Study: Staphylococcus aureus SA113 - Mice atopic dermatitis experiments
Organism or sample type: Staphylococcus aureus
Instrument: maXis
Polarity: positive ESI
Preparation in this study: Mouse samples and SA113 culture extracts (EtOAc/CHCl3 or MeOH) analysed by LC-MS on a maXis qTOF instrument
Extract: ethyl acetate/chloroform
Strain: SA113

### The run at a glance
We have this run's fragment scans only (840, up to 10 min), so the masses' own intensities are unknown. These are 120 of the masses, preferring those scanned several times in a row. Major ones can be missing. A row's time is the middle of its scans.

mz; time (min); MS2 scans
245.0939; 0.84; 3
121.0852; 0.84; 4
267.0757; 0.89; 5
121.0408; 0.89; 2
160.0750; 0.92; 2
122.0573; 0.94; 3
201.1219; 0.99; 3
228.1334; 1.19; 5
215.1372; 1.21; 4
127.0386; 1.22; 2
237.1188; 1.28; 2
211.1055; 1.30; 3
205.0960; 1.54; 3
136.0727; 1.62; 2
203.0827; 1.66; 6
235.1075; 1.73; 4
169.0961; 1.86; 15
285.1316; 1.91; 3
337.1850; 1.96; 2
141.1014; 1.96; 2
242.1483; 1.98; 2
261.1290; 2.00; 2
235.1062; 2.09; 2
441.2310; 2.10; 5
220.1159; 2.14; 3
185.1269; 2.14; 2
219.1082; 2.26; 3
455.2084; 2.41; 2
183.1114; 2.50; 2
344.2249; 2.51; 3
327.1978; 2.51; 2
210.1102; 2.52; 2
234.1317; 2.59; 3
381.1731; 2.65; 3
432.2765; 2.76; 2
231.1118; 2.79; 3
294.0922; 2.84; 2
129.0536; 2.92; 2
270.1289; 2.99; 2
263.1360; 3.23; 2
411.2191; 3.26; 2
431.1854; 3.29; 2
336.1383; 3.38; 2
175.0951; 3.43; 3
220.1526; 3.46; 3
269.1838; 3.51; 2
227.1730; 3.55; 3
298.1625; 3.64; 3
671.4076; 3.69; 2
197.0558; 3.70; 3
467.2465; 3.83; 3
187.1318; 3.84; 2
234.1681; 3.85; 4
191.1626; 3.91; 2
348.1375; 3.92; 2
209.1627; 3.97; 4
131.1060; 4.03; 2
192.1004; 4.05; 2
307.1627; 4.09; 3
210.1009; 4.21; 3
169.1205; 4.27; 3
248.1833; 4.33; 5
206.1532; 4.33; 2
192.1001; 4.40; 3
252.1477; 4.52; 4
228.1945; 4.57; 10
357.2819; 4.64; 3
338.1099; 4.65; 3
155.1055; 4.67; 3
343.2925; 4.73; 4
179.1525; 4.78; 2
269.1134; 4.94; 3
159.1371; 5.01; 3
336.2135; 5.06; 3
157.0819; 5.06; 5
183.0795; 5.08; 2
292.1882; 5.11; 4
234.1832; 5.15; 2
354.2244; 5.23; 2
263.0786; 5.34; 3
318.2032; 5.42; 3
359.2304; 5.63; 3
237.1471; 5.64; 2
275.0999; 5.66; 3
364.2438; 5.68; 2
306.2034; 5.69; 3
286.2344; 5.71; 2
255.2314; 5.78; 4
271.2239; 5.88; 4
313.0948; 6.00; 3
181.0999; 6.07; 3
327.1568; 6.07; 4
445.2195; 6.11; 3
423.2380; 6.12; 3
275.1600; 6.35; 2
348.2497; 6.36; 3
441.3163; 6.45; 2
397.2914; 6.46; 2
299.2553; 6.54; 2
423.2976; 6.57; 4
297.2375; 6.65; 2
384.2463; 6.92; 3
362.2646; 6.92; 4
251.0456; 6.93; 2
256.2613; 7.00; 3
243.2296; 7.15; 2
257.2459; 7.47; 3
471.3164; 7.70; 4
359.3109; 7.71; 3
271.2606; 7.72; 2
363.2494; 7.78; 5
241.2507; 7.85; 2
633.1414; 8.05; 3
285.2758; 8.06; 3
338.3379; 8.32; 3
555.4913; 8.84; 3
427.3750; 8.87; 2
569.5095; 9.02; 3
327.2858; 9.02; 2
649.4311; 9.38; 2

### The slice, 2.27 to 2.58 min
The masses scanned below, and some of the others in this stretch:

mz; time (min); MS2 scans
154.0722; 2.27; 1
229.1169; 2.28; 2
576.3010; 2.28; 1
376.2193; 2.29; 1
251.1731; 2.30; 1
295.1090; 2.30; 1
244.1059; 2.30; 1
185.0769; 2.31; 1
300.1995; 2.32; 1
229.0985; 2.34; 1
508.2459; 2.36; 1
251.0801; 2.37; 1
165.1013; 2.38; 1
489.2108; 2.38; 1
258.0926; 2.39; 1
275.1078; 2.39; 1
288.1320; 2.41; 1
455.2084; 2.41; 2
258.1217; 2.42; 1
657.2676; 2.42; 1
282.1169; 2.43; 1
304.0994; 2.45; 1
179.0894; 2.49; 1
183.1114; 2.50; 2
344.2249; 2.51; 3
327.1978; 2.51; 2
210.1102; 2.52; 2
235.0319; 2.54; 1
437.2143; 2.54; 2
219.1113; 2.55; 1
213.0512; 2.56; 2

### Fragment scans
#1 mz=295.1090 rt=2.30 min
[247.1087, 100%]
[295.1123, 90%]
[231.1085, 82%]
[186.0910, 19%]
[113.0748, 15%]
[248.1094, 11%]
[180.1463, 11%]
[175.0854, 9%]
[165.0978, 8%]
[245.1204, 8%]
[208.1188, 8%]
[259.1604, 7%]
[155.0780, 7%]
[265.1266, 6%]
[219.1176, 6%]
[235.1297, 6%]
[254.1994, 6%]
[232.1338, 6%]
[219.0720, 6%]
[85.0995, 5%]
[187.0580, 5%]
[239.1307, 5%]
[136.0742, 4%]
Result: Mass differences fit CH4S to 247.1087. Tentative formulas, best first: C14H19N2O3S+ 0.26.

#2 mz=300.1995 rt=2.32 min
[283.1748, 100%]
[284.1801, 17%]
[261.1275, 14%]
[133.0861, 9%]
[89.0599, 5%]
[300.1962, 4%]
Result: [M+NH4]+ of C12H26O7, probably Hexaethylene glycol, OCCOCCOCCOCCOCCOCCO. This scan alone may not settle the call.
Peaks: m/z 89.0599 C4H9O2+ | m/z 133.0861 C6H13O3+ | m/z 283.1748 C12H27O7+ (NH3 lost)
Ranked candidates for C12H26O7 [M+NH4]+: Hexaethylene glycol, OCCOCCOCCOCCOCCOCCO (0.88) | other (0.12)

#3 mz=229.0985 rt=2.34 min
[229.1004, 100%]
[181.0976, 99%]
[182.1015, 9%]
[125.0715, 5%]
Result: [M+H]+ of C10H16N2O2S; a weak lead is cyclo(methionylpropyl), CSCCC1NC(=O)C2CCCN2C1=O or something close to it.
Peaks: m/z 125.0715 C6H9N2O+ | m/z 181.0976 C9H13N2O2+ (CH4S lost) | m/z 229.1004 precursor

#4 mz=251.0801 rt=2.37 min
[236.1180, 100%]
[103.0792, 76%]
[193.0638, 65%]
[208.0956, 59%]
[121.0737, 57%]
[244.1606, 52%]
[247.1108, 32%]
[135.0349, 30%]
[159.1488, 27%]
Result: Appears at about the same time as scan 3, and together they fit one molecule, C10H16N2O2S, as [M+H]+ there and [M+Na]+ here. That would make the ion C10H16N2NaO2S+.

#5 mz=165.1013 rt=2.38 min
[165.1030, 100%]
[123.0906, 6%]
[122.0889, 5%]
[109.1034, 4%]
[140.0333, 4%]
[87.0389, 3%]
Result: Likely formula C9H12N2O ([M+H]+, ion C9H13N2O+).

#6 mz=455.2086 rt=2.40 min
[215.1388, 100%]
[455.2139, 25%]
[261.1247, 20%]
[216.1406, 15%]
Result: Likely formula C20H30N4O8 ([M+H]+, ion C20H31N4O8+). Class: Polypeptides.
Peaks: m/z 215.1388 C10H19N2O3+ | m/z 261.1247 C14H17N2O3+ | m/z 455.2139 precursor
Ranked candidates for C20H30N4O8 [M+H]+: CC(C)C(NC(=O)C1CCCN1C(=O)C(CCC(=O)O)NC(=O)C1CCC(=O)N1)C(=O)O (in silico) (0.22) | other (0.78)

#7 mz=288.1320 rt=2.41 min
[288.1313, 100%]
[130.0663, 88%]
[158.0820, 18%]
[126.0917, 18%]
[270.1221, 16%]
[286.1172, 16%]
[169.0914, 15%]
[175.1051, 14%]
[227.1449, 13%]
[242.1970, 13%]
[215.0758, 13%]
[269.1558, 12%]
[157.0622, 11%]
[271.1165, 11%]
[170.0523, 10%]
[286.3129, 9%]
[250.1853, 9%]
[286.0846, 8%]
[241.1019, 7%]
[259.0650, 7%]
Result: Mass differences fit H2O to 270.1221. Tentative formulas, best first: C15H18N3O3+ 0.62. If right, neutral C15H17N3O3, [M+H]+. If C15H18N3O3+: fragment formulas: 270.1221 C15H16N3O2+, 158.0820 C7H12NO3+, 157.0622 C6H9N2O3+, 130.0663 C9H8N+, 126.0917 C7H12NO+.

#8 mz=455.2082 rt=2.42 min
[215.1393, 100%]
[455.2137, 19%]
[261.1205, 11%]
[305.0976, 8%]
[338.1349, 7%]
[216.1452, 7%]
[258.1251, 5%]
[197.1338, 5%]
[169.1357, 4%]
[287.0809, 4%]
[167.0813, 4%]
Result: Likely formula C20H30N4O8 ([M+H]+, ion C20H31N4O8+).
Peaks: m/z 167.0813 C8H11N2O2+ | m/z 169.1357 C9H17N2O+ | m/z 197.1338 C15H17+ | m/z 215.1393 C10H19N2O3+ | m/z 258.1251 C14H16N3O2+ | m/z 261.1205 C9H17N4O5+ | m/z 305.0976 C11H17N2O8+ | m/z 338.1349 C15H20N3O6+ | m/z 455.2137 precursor
Ranked candidates for C20H30N4O8 [M+H]+: CC(C)C(NC(=O)C1CCCN1C(=O)C(CCC(=O)O)NC(=O)C1CCC(=O)N1)C(=O)O (in silico) (0.22) | other (0.78)

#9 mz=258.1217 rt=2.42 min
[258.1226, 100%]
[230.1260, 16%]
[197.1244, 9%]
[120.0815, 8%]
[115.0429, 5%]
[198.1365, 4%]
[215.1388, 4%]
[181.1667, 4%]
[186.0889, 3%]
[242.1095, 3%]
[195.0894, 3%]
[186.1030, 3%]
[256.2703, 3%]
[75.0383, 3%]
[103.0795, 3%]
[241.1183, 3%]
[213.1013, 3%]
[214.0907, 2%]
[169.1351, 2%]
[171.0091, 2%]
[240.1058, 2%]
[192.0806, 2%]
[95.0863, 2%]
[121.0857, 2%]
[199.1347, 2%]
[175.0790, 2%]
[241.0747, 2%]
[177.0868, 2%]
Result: Mass differences fit CH3NO to 213.1013. Small ions: 120.0815 C8H10N+, 95.0863 C7H11+.

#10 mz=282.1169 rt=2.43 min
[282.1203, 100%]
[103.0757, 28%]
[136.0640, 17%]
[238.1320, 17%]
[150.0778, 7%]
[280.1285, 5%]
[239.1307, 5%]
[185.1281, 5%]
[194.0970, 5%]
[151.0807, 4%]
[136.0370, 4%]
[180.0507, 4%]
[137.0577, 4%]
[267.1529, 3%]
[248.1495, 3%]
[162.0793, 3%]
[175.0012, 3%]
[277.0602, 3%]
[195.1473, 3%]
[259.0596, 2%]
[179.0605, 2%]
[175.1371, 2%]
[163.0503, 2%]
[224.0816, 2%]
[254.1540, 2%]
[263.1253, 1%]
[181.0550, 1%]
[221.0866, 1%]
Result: Mass differences fit C5H8O4 to 150.0778.

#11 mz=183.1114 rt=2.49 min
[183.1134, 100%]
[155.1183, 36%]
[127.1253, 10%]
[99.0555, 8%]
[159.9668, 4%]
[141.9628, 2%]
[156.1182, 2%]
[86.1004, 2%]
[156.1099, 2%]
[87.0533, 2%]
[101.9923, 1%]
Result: Best ion formula, uncertain: C9H15N2O2+.
Peaks: m/z 99.0555 C4H7N2O+ (C5H8O lost) | m/z 155.1183 C8H15N2O+ (CO lost) | m/z 183.1134 precursor
Ranked candidates for C9H14N2O2 [M+H]+: Cyclo(dehydroala-Leu), C=C1NC(=O)C(CC(C)C)NC1=O (0.16) | other (0.84)

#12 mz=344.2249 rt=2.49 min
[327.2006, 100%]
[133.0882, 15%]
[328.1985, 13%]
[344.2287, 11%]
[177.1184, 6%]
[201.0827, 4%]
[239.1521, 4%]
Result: Best structure, with high confidence: heptaethylene glycol, OCCOCCOCCOCCOCCOCCOCCO (C14H30O8, [M+NH4]+).
Peaks: m/z 327.2006 C14H31O8+ (NH3 lost) | m/z 328.1985 C13H30NO8+ (CH4 lost) | m/z 344.2287 precursor
Ranked candidates for C14H30O8 [M+NH4]+: heptaethylene glycol, OCCOCCOCCOCCOCCOCCOCCO (0.90) | other (0.10)

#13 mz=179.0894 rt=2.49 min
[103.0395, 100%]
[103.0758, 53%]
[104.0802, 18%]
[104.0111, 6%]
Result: Likely formula C7H14O5 ([M+H]+, ion C7H15O5+).
Peaks: m/z 103.0395 C4H7O3+ (C3H8O2 lost) | m/z 103.0758 C5H11O2+ (C2H4O3 lost)

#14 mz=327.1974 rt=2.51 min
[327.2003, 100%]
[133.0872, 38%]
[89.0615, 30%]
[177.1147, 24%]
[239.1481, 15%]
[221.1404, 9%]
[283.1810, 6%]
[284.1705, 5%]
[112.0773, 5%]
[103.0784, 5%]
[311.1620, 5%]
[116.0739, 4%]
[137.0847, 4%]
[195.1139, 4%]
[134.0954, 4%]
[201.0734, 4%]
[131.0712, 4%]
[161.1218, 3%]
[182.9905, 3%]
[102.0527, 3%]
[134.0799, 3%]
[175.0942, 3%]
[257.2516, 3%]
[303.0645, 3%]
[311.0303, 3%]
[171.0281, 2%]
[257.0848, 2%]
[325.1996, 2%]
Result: Comes out with scan 12, and together they fit one molecule, C14H30O8, as [M+NH4]+ there and [M+H]+ here. From this scan alone: Small ions: 134.0799 C5H12NO3+, 112.0773 C6H10NO+, 89.0615 C4H9O2+.

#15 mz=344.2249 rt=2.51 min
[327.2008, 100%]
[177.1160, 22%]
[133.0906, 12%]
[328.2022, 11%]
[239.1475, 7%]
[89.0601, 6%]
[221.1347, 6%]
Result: Composition C14H34NO8+; not identified further. This scan alone may not settle the call.
Peaks: m/z 89.0601 C4H9O2+ | m/z 239.1475 C10H23O6+ | m/z 327.2008 C14H31O8+ (NH3 lost)

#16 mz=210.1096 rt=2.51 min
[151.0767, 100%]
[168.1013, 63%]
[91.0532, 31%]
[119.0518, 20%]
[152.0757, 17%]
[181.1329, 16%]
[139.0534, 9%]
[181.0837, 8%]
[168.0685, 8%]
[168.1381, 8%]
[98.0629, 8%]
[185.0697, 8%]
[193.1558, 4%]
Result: Mass differences fit C2H2O to 168.1013. Tentative formulas, best first: C11H16NO3+ 0.23.

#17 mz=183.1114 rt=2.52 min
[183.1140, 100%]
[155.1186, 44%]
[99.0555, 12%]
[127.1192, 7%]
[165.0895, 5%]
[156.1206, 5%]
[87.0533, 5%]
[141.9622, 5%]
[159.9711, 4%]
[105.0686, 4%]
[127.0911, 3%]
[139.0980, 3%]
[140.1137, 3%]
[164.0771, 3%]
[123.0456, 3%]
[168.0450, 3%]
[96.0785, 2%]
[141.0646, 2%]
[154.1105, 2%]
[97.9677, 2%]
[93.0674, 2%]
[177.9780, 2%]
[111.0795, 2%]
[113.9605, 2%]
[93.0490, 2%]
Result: Best ion formula, uncertain: C9H15N2O2+.
Peaks: m/z 93.0674 C2H9N2O2+ (C7H6 lost) | m/z 99.0555 C4H7N2O+ (C5H8O lost) | m/z 105.0686 C8H9+ (CH6N2O2 lost) | m/z 111.0795 C7H11O+ (C2H4N2O lost) | m/z 123.0456 C7H7O2+ (C2H8N2 lost) | m/z 141.0646 C6H9N2O2+ (C3H6 lost) | m/z 155.1186 C8H15N2O+ (CO lost) | m/z 183.1140 precursor

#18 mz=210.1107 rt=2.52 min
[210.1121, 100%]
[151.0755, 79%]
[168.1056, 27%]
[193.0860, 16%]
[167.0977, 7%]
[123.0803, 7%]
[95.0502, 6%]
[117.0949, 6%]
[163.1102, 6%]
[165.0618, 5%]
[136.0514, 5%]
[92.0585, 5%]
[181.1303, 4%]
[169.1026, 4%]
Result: Best ion formula, uncertain: C11H16NO3+. This scan alone may not settle the call.
Peaks: m/z 95.0502 C6H7O+ | m/z 123.0803 C8H11O+ (C3H5NO2 lost) | m/z 151.0755 C9H11O2+ (C2H5NO lost) | m/z 193.0860 C11H13O3+ (NH3 lost) | m/z 210.1121 precursor

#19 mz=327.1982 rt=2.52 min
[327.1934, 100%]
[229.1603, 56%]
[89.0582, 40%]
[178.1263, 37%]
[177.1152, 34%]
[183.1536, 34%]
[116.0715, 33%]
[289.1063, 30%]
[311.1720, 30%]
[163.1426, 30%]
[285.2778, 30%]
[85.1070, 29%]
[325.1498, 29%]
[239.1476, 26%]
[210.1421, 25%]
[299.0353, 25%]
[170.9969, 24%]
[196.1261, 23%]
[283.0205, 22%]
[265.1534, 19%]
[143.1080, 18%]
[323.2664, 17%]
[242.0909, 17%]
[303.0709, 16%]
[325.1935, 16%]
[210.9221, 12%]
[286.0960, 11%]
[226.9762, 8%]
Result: Appears at about the same time as scan 12, and together they fit one molecule, C14H30O8, as [M+NH4]+ there and [M+H]+ here. The ion is then C14H31O8+.

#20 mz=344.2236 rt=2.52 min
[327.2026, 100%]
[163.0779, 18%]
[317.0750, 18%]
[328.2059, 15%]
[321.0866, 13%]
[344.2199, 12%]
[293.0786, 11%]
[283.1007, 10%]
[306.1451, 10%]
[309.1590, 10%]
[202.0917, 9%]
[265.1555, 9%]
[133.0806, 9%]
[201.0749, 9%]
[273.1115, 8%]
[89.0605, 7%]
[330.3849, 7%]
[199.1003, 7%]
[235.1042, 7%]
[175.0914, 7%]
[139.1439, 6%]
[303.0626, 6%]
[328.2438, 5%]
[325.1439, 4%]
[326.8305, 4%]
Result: [M+NH4]+ of C14H30O8, probably heptaethylene glycol, OCCOCCOCCOCCOCCOCCOCCO. This scan alone may not settle the call.
Peaks: m/z 89.0605 C4H9O2+ | m/z 327.2026 C14H31O8+ (NH3 lost)
Ranked candidates for C14H30O8 [M+NH4]+: heptaethylene glycol, OCCOCCOCCOCCOCCOCCOCCO (0.88) | other (0.12)

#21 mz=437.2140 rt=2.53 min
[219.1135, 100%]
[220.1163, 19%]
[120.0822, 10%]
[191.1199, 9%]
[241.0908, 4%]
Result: Best ion formula, uncertain: C24H29N4O4+. This ion alone may not settle the call.
Peaks: m/z 120.0822 C8H10N+ | m/z 191.1199 C11H15N2O+ | m/z 219.1135 C12H15N2O2+

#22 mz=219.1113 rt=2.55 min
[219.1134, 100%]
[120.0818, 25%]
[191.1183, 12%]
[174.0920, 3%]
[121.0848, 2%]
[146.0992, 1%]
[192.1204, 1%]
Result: Best ion formula, uncertain: C12H15N2O2+.
Peaks: m/z 120.0818 C8H10N+ (C4H5NO2 lost) | m/z 174.0920 C11H12NO+ (CH3NO lost) | m/z 191.1183 C11H15N2O+ (CO lost) | m/z 219.1134 precursor

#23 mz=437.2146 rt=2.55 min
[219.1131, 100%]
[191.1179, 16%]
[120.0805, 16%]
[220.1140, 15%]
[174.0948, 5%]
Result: Best ion formula, uncertain: C24H29N4O4+. This ion alone may not settle the call.
Peaks: m/z 120.0805 C8H10N+ | m/z 191.1179 C11H15N2O+ | m/z 219.1131 C12H15N2O2+

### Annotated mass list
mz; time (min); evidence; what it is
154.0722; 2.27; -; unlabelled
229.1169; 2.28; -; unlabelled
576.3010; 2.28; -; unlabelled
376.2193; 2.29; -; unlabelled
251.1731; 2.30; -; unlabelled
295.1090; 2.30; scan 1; unlabelled
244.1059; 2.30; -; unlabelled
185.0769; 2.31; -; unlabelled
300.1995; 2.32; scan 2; likely Hexaethylene glycol, C12H26O7 [M+NH4]+, usually a lab contaminant
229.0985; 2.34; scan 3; tentatively cyclo(methionylpropyl) or an isomer, C10H16N2O2S [M+H]+
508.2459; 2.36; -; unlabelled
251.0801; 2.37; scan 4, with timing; probably [M+Na]+ of the molecule that gives 229.0985 (tentatively cyclo(methionylpropyl) or an isomer)
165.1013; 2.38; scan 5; probably C9H12N2O [M+H]+
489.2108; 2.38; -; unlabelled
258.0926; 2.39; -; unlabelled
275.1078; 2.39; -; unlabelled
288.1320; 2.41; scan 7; unlabelled
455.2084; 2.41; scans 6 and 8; probably C20H30N4O8 [M+H]+
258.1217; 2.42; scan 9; unlabelled
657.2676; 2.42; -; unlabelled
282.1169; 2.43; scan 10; unlabelled
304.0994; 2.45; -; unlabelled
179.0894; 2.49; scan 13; probably C7H14O5 [M+H]+
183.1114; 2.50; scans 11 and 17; tentatively C9H15N2O2+
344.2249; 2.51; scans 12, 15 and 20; heptaethylene glycol, C14H30O8 [M+NH4]+, usually a lab contaminant
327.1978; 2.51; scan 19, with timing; probably [M+H]+ of the molecule that gives 344.2249 (heptaethylene glycol), usually a lab contaminant
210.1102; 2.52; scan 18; tentatively C11H16NO3+
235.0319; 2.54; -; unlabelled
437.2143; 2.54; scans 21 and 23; tentatively C24H29N4O4+
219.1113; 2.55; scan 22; tentatively C12H15N2O2+
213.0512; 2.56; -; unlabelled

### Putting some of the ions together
- At 2.34 min, 2 masses probably come from one molecule, tentatively cyclo(methionylpropyl) or an isomer (C10H16N2O2S): 229.0985 [M+H]+ and 251.0801 [M+Na]+.
- At 2.51 min, 2 masses probably come from one molecule, heptaethylene glycol (C14H30O8), usually a lab contaminant: 344.2249 [M+NH4]+ and 327.1978 [M+H]+.